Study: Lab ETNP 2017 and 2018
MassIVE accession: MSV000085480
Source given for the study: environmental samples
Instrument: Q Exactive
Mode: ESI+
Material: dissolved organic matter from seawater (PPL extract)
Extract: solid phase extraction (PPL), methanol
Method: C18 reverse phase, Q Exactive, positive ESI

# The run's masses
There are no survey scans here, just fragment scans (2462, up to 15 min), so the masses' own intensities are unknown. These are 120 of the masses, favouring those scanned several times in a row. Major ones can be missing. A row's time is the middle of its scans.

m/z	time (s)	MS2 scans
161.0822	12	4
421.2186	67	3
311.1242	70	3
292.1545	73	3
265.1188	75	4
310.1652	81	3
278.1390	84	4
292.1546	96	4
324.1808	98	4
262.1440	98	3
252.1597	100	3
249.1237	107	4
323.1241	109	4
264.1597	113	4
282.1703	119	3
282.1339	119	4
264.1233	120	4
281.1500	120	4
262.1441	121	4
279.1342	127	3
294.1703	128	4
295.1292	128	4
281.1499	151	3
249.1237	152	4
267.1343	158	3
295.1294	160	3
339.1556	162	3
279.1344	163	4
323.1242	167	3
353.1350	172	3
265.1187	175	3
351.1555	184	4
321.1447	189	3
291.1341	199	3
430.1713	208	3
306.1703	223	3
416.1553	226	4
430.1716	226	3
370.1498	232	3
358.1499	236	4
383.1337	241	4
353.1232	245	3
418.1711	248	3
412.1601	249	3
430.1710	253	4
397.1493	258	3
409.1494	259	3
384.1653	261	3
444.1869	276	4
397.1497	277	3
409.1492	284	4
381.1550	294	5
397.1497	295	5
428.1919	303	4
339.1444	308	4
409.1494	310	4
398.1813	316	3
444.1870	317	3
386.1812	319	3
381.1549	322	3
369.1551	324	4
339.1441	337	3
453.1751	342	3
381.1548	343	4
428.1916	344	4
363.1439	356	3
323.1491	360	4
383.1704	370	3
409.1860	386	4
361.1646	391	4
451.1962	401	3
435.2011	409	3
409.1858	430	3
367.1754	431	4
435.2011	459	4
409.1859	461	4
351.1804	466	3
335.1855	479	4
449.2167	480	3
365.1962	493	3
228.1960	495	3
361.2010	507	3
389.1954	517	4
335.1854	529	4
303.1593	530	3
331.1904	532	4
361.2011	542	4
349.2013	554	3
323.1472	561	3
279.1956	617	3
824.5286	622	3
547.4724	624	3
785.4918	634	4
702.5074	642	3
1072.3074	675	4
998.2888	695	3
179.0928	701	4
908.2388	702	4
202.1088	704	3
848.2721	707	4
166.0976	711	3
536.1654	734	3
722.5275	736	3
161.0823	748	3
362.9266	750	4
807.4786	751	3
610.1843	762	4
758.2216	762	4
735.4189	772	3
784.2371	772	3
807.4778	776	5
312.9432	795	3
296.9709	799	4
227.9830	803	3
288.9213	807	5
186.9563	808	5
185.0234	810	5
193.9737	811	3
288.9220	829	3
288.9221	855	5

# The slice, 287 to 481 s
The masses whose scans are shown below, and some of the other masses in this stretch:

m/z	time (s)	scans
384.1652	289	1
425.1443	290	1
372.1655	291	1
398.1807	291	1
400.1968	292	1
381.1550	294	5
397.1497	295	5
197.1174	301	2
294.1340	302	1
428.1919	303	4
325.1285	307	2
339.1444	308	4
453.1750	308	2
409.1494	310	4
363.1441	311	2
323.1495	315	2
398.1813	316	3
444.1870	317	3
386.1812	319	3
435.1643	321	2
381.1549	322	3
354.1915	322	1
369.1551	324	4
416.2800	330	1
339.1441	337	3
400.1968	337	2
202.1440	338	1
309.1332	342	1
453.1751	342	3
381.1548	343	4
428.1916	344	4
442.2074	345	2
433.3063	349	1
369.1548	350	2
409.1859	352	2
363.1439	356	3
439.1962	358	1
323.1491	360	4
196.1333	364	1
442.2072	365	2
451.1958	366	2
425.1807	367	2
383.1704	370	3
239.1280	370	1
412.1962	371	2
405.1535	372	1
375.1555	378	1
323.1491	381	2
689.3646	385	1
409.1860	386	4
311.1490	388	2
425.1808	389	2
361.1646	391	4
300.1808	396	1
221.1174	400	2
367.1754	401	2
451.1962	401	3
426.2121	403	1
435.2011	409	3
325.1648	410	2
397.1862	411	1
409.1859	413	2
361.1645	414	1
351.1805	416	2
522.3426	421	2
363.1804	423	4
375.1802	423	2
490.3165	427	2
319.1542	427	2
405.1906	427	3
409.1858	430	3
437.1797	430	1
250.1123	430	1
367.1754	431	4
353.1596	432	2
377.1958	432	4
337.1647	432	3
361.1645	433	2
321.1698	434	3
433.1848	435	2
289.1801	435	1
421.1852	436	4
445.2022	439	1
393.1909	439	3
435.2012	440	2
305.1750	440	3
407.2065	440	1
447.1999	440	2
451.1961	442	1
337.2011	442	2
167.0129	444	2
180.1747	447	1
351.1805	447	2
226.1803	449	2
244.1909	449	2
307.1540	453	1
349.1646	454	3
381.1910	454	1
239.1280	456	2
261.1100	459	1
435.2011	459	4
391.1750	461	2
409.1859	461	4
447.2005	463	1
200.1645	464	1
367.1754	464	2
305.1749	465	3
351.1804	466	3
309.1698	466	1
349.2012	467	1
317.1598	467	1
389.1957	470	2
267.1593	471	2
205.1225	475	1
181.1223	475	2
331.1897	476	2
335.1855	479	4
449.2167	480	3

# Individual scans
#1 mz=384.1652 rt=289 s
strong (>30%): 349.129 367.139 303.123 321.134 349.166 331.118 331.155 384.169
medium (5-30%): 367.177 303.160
Composition C18H26NO8+; not identified further. Estimated probability 1.00.
Assigned peaks:
- 303.123: C17H19O5+
- 321.134: C17H21O6+
- 331.118: C18H19O6+
- 349.129: C18H21O7+
- 367.139: C18H23O8+
- 384.169: C18H26NO8+ precursor

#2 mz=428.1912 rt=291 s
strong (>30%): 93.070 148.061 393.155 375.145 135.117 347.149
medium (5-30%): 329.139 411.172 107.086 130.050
Composition C20H30NO9+; not identified further. Estimated probability 0.98.
Assigned peaks:
- 93.070: C7H9+
- 107.086: C8H11+
- 135.117: C10H15+
- 329.139: C19H21O5+
- 347.149: C19H23O6+
- 375.145: C20H23O7+
- 393.155: C20H25O8+

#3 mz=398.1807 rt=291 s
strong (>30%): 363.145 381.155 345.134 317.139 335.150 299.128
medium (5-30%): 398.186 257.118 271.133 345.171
Ion C19H28NO8+, likely [M+NH4]+ of C19H24O8; structure open. Estimated probability 0.96.
Assigned peaks:
- 257.118: C16H17O3+
- 271.133: C17H19O3+
- 299.128: C18H19O4+
- 317.139: C18H21O5+
- 335.150: C18H23O6+
- 345.134: C19H21O6+
- 363.145: C19H23O7+
- 381.155: C19H25O8+
- 398.186: C19H28NO8+ precursor

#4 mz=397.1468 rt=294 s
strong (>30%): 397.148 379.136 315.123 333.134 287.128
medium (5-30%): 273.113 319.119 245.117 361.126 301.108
Likely calcium adduct ion: CaC14H31NO7S+. Estimated probability 0.70.

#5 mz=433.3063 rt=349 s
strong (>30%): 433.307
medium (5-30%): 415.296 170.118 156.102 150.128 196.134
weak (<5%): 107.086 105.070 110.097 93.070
Composition C25H41N2O4+; not identified further. Estimated probability 0.99.
Assigned peaks:
- 93.070: C7H9+
- 105.070: C8H9+
- 107.086: C8H11+
- 110.097: C7H12N+
- 150.128: C10H16N+
- 156.102: C8H14NO2+
- 170.118: C9H16NO2+
- 196.134: C11H18NO2+
- 415.296: C25H39N2O3+
- 433.307: C25H41N2O4+ precursor

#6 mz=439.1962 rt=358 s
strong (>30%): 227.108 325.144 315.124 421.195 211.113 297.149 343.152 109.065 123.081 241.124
Composition C22H31O9+; not identified further. This ion alone may not settle the call. Estimated probability 0.94.
Assigned peaks:
- 109.065: C7H9O+
- 123.081: C8H11O+
- 211.113: C15H15O+
- 227.108: C15H15O2+
- 297.149: C19H21O3+
- 325.144: C20H21O4+

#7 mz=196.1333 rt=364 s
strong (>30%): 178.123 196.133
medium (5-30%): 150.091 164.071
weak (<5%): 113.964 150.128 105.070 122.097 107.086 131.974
Level 3: related to the [M+H]+ ion of Dimetofrine, CNCC(O)c1cc(OC)c(O)c(OC)c1, with -O2 (-31.9898 Da). Formula C11H17NO2, [M+H]+. The scaffold is a hypothesis.
Assigned peaks:
- 105.070: C8H9+
- 150.091: C9H12NO+
- 178.123: C11H16NO+
- 196.133: C11H18NO2+ precursor

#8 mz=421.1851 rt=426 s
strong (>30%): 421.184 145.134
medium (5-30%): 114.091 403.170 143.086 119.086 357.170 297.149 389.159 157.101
Precursor loses CH4O to 389.159, CH2O2 + H2O to 357.170. Small ions: 157.101 C12H13+, 145.134 C7H17N2O+, 143.086 C11H11+, 119.086 C9H11+, 114.091 C6H12NO+. Formula: undetermined. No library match.

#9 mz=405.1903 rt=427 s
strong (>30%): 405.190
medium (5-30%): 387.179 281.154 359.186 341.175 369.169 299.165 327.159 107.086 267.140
Ion C22H29O7+, likely [M+H]+ of C22H28O7; structure open. Estimated probability 0.86.
Assigned peaks:
- 107.086: C8H11+
- 281.154: C19H21O2+
- 299.165: C19H23O3+
- 327.159: C20H23O4+
- 341.175: C21H25O4+
- 359.186: C21H27O5+
- 369.169: C22H25O5+
- 405.190: C22H29O7+ precursor

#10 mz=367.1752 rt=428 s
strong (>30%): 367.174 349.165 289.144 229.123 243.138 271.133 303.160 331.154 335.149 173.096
Ion C19H27O7+, likely [M+H]+ of C19H26O7; structure open. Estimated probability 0.93.
Assigned peaks:
- 173.096: C12H13O+
- 229.123: C15H17O2+
- 243.138: C16H19O2+
- 271.133: C17H19O3+
- 289.144: C17H21O4+
- 303.160: C18H23O4+
- 331.154: C19H23O5+
- 335.149: C18H23O6+
- 349.165: C19H25O6+
- 367.174: C19H27O7+ precursor

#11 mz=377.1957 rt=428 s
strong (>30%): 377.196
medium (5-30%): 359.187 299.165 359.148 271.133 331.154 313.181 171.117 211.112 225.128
Ion C21H29O6+, likely [M+H]+ of C21H28O6; structure open. Estimated probability 0.92.
Assigned peaks:
- 171.117: C13H15+
- 211.112: C15H15O+
- 225.128: C16H17O+
- 271.133: C17H19O3+
- 299.165: C19H23O3+
- 313.181: C20H25O3+
- 331.154: C19H23O5+
- 377.196: C21H29O6+ precursor

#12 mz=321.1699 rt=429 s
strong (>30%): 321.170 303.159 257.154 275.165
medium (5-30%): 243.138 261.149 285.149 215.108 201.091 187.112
Composition C18H25O5+; not identified further. Estimated probability 1.00.
Assigned peaks:
- 187.112: C13H15O+
- 201.091: C13H13O2+
- 215.108: C14H15O2+
- 243.138: C16H19O2+
- 257.154: C17H21O2+
- 261.149: C16H21O3+
- 275.165: C17H23O3+
- 285.149: C18H21O3+
- 303.159: C18H23O4+
- 321.170: C18H25O5+ precursor

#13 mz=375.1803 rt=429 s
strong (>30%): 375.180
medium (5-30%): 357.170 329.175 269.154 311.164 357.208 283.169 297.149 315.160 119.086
Composition C21H27O6+; not identified further. Estimated probability 1.00.
Assigned peaks:
- 119.086: C9H11+
- 269.154: C18H21O2+
- 283.169: C19H23O2+
- 297.149: C19H21O3+
- 311.164: C20H23O3+
- 315.160: C19H23O4+
- 329.175: C20H25O4+
- 357.170: C21H25O5+
- 375.180: C21H27O6+ precursor

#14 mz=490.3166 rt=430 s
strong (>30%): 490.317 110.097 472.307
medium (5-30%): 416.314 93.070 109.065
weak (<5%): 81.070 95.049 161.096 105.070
Composition C28H44NO6+; not identified further. Estimated probability 1.00.
Assigned peaks:
- 81.070: C6H9+
- 93.070: C7H9+
- 95.049: C6H7O+
- 109.065: C7H9O+
- 110.097: C7H12N+
- 161.096: C11H13O+
- 472.307: C28H42NO5+
- 490.317: C28H44NO6+ precursor

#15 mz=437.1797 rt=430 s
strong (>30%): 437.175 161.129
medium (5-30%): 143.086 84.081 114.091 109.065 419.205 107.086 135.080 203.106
Small ions: 161.129 C7H17N2O2+, 143.086 C11H11+, 135.080 C9H11O+, 114.091 C6H12NO+, 109.065 C7H9O+, 107.086 C8H11+, 84.081 C5H10N+. Often a marker: 84.081 (lysine or pipecolate immonium); isomers are possible. Formula: undetermined. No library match.

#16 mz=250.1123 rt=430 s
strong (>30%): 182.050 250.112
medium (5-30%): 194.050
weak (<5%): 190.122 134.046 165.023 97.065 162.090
Likely N-(3-methylbut-2-enyl)-2-methylsulfanyl-7H-purin-6-amine, CSc1nc(NCC=C(C)C)c2[nH]cnc2n1 (C11H15N5S, [M+H]+). Estimated probability 0.76.
Assigned peaks:
- 134.046: C5H4N5+
- 182.050: C6H8N5S+ from *Nc1nc(SC)nc2nc[nH]c12
- 194.050: C7H8N5S+ from *CNc1nc(SC)nc2nc[nH]c12
- 250.112: C11H16N5S+ precursor
Chance of each structure for C11H15N5S [M+H]+:
- N-(3-methylbut-2-enyl)-2-methylsulfanyl-7H-purin-6-amine, CSc1nc(NCC=C(C)C)c2[nH]cnc2n1 (0.76)
- not listed (0.24)

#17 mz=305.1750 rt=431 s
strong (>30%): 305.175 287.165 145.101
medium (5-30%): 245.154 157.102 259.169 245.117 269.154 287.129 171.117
Composition C18H25O4+; not identified further. Estimated probability 1.00.
Assigned peaks:
- 145.101: C11H13+
- 157.102: C12H13+
- 171.117: C13H15+
- 245.117: C15H17O3+
- 245.154: C16H21O2+
- 259.169: C17H23O2+
- 269.154: C18H21O2+
- 287.165: C18H23O3+
- 305.175: C18H25O4+ precursor

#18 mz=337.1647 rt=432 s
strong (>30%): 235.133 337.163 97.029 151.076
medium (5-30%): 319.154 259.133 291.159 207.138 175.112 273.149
Composition C18H25O6+; not identified further. Estimated probability 1.00.
Assigned peaks:
- 97.029: C5H5O2+
- 151.076: C9H11O2+
- 175.112: C12H15O+
- 207.138: C13H19O2+
- 235.133: C14H19O3+
- 259.133: C16H19O3+
- 273.149: C17H21O3+
- 291.159: C17H23O4+
- 319.154: C18H23O5+
- 337.163: C18H25O6+ precursor

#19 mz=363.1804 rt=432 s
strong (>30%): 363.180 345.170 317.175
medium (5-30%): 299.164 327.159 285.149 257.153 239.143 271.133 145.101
Composition C20H27O6+; not identified further. Estimated probability 1.00.
Assigned peaks:
- 145.101: C11H13+
- 239.143: C17H19O+
- 257.153: C17H21O2+
- 271.133: C17H19O3+
- 285.149: C18H21O3+
- 299.164: C19H23O3+
- 317.175: C19H25O4+
- 327.159: C20H23O4+
- 345.170: C20H25O5+
- 363.180: C20H27O6+ precursor

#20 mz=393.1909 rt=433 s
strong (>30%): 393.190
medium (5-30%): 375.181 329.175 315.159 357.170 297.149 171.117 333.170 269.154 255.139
Ion C21H29O7+, likely [M+H]+ of C21H28O7; structure open. Estimated probability 0.86. Likely class: Prenol lipids.
Assigned peaks:
- 171.117: C13H15+
- 255.139: C17H19O2+
- 269.154: C18H21O2+
- 297.149: C19H21O3+
- 315.159: C19H23O4+
- 329.175: C20H25O4+
- 333.170: C19H25O5+
- 357.170: C21H25O5+
- 375.181: C21H27O6+
- 393.190: C21H29O7+ precursor

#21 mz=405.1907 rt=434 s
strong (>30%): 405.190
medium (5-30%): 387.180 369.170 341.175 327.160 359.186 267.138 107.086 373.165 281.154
Ion C22H29O7+, likely [M+H]+ of C22H28O7; structure open. Estimated probability 0.82.
Assigned peaks:
- 107.086: C8H11+
- 267.138: C18H19O2+
- 281.154: C19H21O2+
- 327.160: C20H23O4+
- 341.175: C21H25O4+
- 359.186: C21H27O5+
- 369.170: C22H25O5+
- 373.165: C21H25O6+
- 387.180: C22H27O6+
- 405.190: C22H29O7+ precursor

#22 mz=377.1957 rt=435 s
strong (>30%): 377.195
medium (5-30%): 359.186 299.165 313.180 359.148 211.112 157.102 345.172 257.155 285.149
Ion C21H29O6+, likely [M+H]+ of C21H28O6; structure open. Estimated probability 0.86.
Assigned peaks:
- 157.102: C12H13+
- 211.112: C15H15O+
- 257.155: C17H21O2+
- 285.149: C18H21O3+
- 299.165: C19H23O3+
- 313.180: C20H25O3+
- 359.186: C21H27O5+
- 377.195: C21H29O6+ precursor

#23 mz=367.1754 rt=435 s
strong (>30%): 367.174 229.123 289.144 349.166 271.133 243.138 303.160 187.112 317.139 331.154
Composition C19H27O7+; not identified further. Estimated probability 1.00.
Assigned peaks:
- 187.112: C13H15O+
- 229.123: C15H17O2+
- 243.138: C16H19O2+
- 271.133: C17H19O3+
- 289.144: C17H21O4+
- 303.160: C18H23O4+
- 317.139: C18H21O5+
- 331.154: C19H23O5+
- 349.166: C19H25O6+
- 367.174: C19H27O7+ precursor

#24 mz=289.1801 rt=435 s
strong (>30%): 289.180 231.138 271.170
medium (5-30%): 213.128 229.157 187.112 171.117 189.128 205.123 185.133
Composition C18H25O3+; not identified further. Estimated probability 1.00.
Assigned peaks:
- 171.117: C13H15+
- 185.133: C14H17+
- 187.112: C13H15O+
- 189.128: C13H17O+
- 205.123: C13H17O2+
- 213.128: C15H17O+
- 231.138: C15H19O2+
- 271.170: C18H23O2+
- 289.180: C18H25O3+ precursor

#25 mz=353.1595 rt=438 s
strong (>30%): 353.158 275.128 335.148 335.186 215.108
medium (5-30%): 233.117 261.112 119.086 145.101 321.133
Ion C18H25O7+, likely [M+H]+ of C18H24O7; structure open. Estimated probability 0.88.
Assigned peaks:
- 119.086: C9H11+
- 145.101: C11H13+
- 215.108: C14H15O2+
- 233.117: C14H17O3+
- 261.112: C15H17O4+
- 275.128: C16H19O4+
- 321.133: C17H21O6+
- 353.158: C18H25O7+ precursor

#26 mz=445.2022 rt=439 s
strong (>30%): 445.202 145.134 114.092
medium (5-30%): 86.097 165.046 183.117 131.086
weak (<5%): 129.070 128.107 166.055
Small ions: 145.134 C7H17N2O+, 131.086 C10H11+, 129.070 C10H9+, 114.092 C6H12NO+, 86.097 C5H12N+. Often a marker: 86.097 (leucine or isoleucine immonium); isomers are possible. Formula: undetermined. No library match.

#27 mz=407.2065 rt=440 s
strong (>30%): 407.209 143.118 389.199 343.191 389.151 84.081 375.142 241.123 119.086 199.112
Precursor loses CH2O2 + H2O to 343.191. Small ions: 143.118 C7H15N2O+, 119.086 C9H11+, 84.081 C5H10N+. Often a marker: 84.081 (lysine or pipecolate immonium); isomers are possible. Formula: undetermined. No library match.

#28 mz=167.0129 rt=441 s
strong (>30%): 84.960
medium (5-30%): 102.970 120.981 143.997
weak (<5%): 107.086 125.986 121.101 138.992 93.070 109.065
Reads as inorganic or metal-containing ion. Estimated probability 0.80.

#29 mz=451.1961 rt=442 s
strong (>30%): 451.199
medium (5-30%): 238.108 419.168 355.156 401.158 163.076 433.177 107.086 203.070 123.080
Tentative composition C23H31O9+. This scan alone may not settle the call. Estimated probability 0.89.
Assigned peaks:
- 107.086: C8H11+
- 123.080: C8H11O+
- 163.076: C10H11O2+
- 203.070: C12H11O3+
- 451.199: C23H31O9+ precursor

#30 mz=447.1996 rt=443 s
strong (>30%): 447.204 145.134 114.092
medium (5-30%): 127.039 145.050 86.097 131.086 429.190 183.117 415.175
Precursor loses H2O to 429.190. Small ions: 145.134 C7H17N2O+, 131.086 C10H11+, 127.039 C6H7O3+, 114.092 C6H12NO+, 86.097 C5H12N+. Often a marker: 86.097 (leucine or isoleucine immonium); isomers are possible. Formula: undetermined. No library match.

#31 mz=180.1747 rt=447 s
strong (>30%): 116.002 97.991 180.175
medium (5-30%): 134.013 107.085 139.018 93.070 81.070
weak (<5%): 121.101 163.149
Composition C12H22N+; not identified further. This scan alone may not settle the call. Much of the strong signal is not assigned to this ion.

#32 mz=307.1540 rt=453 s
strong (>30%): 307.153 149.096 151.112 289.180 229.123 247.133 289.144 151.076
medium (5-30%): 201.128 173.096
Ion C17H23O5+, likely [M+H]+ of C17H22O5; structure open. Estimated probability 0.78.
Assigned peaks:
- 149.096: C10H13O+
- 151.076: C9H11O2+
- 151.112: C10H15O+
- 173.096: C12H13O+
- 201.128: C14H17O+
- 229.123: C15H17O2+
- 247.133: C15H19O3+
- 289.144: C17H21O4+
- 307.153: C17H23O5+ precursor
Chance of each structure for C17H22O5 [M+H]+:
- Tenulin, CC1CC2OC(=O)C3(C)C2C(OC3(C)O)C2(C)C(=O)C=CC12 (0.13)
- not listed (0.87)

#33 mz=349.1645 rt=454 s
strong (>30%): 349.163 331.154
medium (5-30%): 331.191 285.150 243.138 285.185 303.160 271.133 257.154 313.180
Ion C19H25O6+, likely [M+H]+ of C19H24O6; structure open. Estimated probability 0.87.
Assigned peaks:
- 243.138: C16H19O2+
- 257.154: C17H21O2+
- 271.133: C17H19O3+
- 285.150: C18H21O3+
- 303.160: C18H23O4+
- 331.154: C19H23O5+
- 349.163: C19H25O6+ precursor

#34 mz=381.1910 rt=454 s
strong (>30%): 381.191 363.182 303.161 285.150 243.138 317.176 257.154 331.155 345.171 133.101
Ion C20H29O7+, likely [M+H]+ of C20H28O7; structure open. Estimated probability 0.95.
Assigned peaks:
- 133.101: C10H13+
- 243.138: C16H19O2+
- 257.154: C17H21O2+
- 331.155: C19H23O5+
- 345.171: C20H25O5+
- 381.191: C20H29O7+ precursor

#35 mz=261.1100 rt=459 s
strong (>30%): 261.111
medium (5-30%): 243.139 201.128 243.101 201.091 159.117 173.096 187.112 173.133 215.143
Tentative composition C13H18NaO4+. Estimated probability 0.77.
Assigned peaks:
- 159.117: C12H15+
- 173.096: C12H13O+
- 187.112: C13H15O+
- 201.091: C13H13O2+
- 261.111: C13H18NaO4+ precursor

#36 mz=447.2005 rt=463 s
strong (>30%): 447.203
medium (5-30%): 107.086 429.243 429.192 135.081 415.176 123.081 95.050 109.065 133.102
Composition C24H31O8+; not identified further. This scan alone may not settle the call. Estimated probability 0.95.
Assigned peaks:
- 95.050: C6H7O+
- 107.086: C8H11+
- 109.065: C7H9O+
- 123.081: C8H11O+
- 133.102: C10H13+
- 135.081: C9H11O+
- 415.176: C23H27O7+
- 429.192: C24H29O7+
- 447.203: C24H31O8+ precursor

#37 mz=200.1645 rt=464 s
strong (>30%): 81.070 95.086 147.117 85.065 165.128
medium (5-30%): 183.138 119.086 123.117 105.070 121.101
Composition C11H22NO2+; not identified further. Estimated probability 0.96.
Assigned peaks:
- 81.070: C6H9+
- 85.065: C5H9O+
- 95.086: C7H11+
- 105.070: C8H9+
- 119.086: C9H11+
- 121.101: C9H13+
- 123.117: C9H15+
- 147.117: C11H15+
- 165.128: C11H17O+
- 183.138: C11H19O2+

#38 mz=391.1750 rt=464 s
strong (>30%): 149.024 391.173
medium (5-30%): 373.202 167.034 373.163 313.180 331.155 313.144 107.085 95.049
Composition C21H27O7+; not identified further. Estimated probability 0.99.
Assigned peaks:
- 95.049: C6H7O+
- 107.085: C8H11+
- 149.024: C8H5O3+
- 167.034: C8H7O4+
- 313.144: C19H21O4+
- 313.180: C20H25O3+
- 331.155: C19H23O5+
- 391.173: C21H27O7+ precursor

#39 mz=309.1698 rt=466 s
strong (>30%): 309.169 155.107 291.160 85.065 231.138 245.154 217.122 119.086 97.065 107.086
Composition C17H25O5+; not identified further. Estimated probability 1.00.
Assigned peaks:
- 85.065: C5H9O+
- 97.065: C6H9O+
- 107.086: C8H11+
- 119.086: C9H11+
- 155.107: C9H15O2+
- 217.122: C14H17O2+
- 231.138: C15H19O2+
- 245.154: C16H21O2+
- 291.160: C17H23O4+
- 309.169: C17H25O5+ precursor

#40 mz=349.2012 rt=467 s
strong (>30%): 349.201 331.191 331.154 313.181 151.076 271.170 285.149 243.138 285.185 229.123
Ion C20H29O5+, likely [M+H]+ of C20H28O5; structure open. Estimated probability 0.88.
Assigned peaks:
- 151.076: C9H11O2+
- 229.123: C15H17O2+
- 243.138: C16H19O2+
- 271.170: C18H23O2+
- 285.149: C18H21O3+
- 285.185: C19H25O2+
- 313.181: C20H25O3+
- 331.191: C20H27O4+
- 349.201: C20H29O5+ precursor

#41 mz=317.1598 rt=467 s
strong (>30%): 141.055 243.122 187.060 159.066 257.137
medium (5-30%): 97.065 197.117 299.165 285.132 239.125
Ion C15H25O7+, likely [M+H]+ of C15H24O7; structure open. Estimated probability 0.88.
Assigned peaks:
- 97.065: C6H9O+
- 141.055: C7H9O3+
- 159.066: C7H11O4+
- 187.060: C8H11O5+
- 197.117: C11H17O3+
- 243.122: C12H19O5+

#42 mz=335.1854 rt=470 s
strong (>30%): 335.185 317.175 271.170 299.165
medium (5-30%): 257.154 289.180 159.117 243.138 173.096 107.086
Composition C19H27O5+; not identified further. Estimated probability 1.00.
Assigned peaks:
- 107.086: C8H11+
- 159.117: C12H15+
- 173.096: C12H13O+
- 243.138: C16H19O2+
- 257.154: C17H21O2+
- 271.170: C18H23O2+
- 289.180: C18H25O3+
- 299.165: C19H23O3+
- 317.175: C19H25O4+
- 335.185: C19H27O5+ precursor

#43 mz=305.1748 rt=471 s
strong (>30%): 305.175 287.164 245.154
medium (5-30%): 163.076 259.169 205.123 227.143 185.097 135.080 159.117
Composition C18H25O4+; not identified further. Estimated probability 1.00.
Assigned peaks:
- 135.080: C9H11O+
- 159.117: C12H15+
- 163.076: C10H11O2+
- 185.097: C13H13O+
- 205.123: C13H17O2+
- 227.143: C16H19O+
- 245.154: C16H21O2+
- 259.169: C17H23O2+
- 287.164: C18H23O3+
- 305.175: C18H25O4+ precursor

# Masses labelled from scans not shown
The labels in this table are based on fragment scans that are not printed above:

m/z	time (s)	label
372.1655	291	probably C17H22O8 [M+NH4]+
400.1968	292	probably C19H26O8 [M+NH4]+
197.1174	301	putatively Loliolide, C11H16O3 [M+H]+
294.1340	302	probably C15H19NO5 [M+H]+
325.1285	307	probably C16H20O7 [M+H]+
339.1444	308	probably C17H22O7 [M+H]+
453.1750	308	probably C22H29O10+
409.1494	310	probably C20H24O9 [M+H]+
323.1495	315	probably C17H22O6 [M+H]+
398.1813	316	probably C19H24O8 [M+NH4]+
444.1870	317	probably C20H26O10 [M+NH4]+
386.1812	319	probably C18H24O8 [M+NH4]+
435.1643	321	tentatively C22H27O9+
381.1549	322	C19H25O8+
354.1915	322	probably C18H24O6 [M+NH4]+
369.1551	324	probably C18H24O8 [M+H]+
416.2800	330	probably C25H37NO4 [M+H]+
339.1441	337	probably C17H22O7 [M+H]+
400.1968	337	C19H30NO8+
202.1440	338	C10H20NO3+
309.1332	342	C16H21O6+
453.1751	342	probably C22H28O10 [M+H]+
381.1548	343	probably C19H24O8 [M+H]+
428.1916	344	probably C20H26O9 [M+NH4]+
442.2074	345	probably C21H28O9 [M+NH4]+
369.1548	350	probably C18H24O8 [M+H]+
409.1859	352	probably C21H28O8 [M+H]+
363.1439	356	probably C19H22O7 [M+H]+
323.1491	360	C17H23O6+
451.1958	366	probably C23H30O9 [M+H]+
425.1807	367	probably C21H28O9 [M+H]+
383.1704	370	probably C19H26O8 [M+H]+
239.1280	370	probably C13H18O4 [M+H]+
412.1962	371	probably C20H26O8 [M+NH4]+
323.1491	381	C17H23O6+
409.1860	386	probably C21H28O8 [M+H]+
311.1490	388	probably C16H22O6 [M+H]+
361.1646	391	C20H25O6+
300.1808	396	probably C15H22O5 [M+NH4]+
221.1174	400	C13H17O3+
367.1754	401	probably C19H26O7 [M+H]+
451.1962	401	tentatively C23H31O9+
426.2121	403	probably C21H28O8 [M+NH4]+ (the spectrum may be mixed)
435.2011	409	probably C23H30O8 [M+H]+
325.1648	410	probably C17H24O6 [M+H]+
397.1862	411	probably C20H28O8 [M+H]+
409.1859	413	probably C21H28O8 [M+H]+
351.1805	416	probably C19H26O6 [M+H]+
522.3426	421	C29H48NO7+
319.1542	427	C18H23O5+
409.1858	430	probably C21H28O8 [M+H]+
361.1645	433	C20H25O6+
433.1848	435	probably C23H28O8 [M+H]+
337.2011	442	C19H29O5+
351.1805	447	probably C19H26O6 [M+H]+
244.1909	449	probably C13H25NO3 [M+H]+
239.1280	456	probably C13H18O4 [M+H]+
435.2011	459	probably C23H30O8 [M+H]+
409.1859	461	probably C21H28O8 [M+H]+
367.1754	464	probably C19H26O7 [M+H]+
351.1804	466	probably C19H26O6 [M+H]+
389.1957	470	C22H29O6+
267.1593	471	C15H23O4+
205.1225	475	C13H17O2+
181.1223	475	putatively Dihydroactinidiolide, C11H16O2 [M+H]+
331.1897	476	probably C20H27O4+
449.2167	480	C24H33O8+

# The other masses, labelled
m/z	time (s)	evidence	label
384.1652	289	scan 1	C18H26NO8+
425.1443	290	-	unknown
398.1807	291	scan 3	probably C19H24O8 [M+NH4]+
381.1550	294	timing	probably [M+H]+ of the molecule that gives 398.1807 (C19H24O8)
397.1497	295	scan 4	probably a calcium adduct ion
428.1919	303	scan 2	C20H30NO9+
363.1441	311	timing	probably [M+H-H2O]+ of the molecule that gives 398.1813 (C19H24O8)
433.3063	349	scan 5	C25H41N2O4+
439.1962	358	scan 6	probably C22H31O9+
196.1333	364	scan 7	probably C11H17NO2 [M+H]+
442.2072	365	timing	probably [M+NH4]+ of the molecule that gives 425.1807 (C21H28O9)
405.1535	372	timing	probably [M+Na]+ of the molecule that gives 383.1704 (C19H26O8)
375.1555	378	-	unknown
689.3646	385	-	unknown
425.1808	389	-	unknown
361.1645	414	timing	probably [M+H-2H2O]+ of the molecule that gives 397.1862 (C20H28O8)
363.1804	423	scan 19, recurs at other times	C20H27O6+ (perhaps background, or a peak's tail)
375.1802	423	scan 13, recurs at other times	C21H27O6+ (perhaps background, or a peak's tail)
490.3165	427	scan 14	C28H44NO6+
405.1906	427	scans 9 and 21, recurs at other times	probably C22H28O7 [M+H]+ (perhaps background, or a peak's tail)
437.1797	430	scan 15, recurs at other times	unknown (perhaps background, or a peak's tail)
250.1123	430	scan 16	likely N-(3-methylbut-2-enyl)-2-methylsulfanyl-7H-purin-6-amine, C11H15N5S [M+H]+
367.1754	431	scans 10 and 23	probably C19H26O7 [M+H]+
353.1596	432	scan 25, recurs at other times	probably C18H24O7 [M+H]+ (perhaps background, or a peak's tail)
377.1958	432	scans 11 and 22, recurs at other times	probably C21H28O6 [M+H]+ (perhaps background, or a peak's tail)
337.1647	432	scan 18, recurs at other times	C18H25O6+ (perhaps background, or a peak's tail)
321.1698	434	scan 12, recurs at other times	C18H25O5+ (perhaps background, or a peak's tail)
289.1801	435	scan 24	C18H25O3+
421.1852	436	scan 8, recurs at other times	unknown (perhaps background, or a peak's tail)
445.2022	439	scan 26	unknown
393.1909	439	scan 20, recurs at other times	probably C21H28O7 [M+H]+ (perhaps background, or a peak's tail)
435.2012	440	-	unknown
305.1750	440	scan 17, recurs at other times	C18H25O4+ (perhaps background, or a peak's tail)
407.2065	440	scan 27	unknown
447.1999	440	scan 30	unknown
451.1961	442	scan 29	tentatively C23H31O9+
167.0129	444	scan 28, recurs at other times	probably an inorganic or metal-containing ion (perhaps background, or a peak's tail)
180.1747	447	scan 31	probably C12H22N+ (the spectrum may be mixed)
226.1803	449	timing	probably [M+H-H2O]+ of the molecule that gives 244.1909 (C13H25NO3)
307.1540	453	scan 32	probably C17H22O5 [M+H]+
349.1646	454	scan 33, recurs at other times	probably C19H24O6 [M+H]+ (perhaps background, or a peak's tail)
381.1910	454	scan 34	probably C20H28O7 [M+H]+
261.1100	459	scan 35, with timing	probably [M+Na]+ of the molecule that gives 239.1280 (C13H18O4)
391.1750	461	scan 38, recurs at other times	C21H27O7+ (perhaps background, or a peak's tail)
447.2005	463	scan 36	probably C24H31O8+
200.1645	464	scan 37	C11H22NO2+
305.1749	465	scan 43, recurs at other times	C18H25O4+ (perhaps background, or a peak's tail)
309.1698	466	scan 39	C17H25O5+
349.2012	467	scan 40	probably C20H28O5 [M+H]+
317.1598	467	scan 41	probably C15H24O7 [M+H]+
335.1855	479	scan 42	C19H27O5+

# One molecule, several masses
- At 291 s, 2 masses probably come from one molecule, C19H24O8: 398.1807 [M+NH4]+ and 381.1550 [M+H]+.
- At 316 s, 2 masses probably come from one molecule, C19H24O8: 398.1813 [M+NH4]+ and 363.1441 [M+H-H2O]+.
- At 367 s, 2 masses probably come from one molecule, C21H28O9: 425.1807 [M+H]+ and 442.2072 [M+NH4]+.
- At 370 s, 2 masses probably come from one molecule, C19H26O8: 383.1704 [M+H]+ and 405.1535 [M+Na]+.
- At 411 s, 2 masses probably come from one molecule, C20H28O8: 397.1862 [M+H]+ and 361.1645 [M+H-2H2O]+.
- At 449 s, 2 masses probably come from one molecule, C13H25NO3: 244.1909 [M+H]+ and 226.1803 [M+H-H2O]+.
- At 456 s, 2 masses probably come from one molecule, C13H18O4: 239.1280 [M+H]+ and 261.1100 [M+Na]+.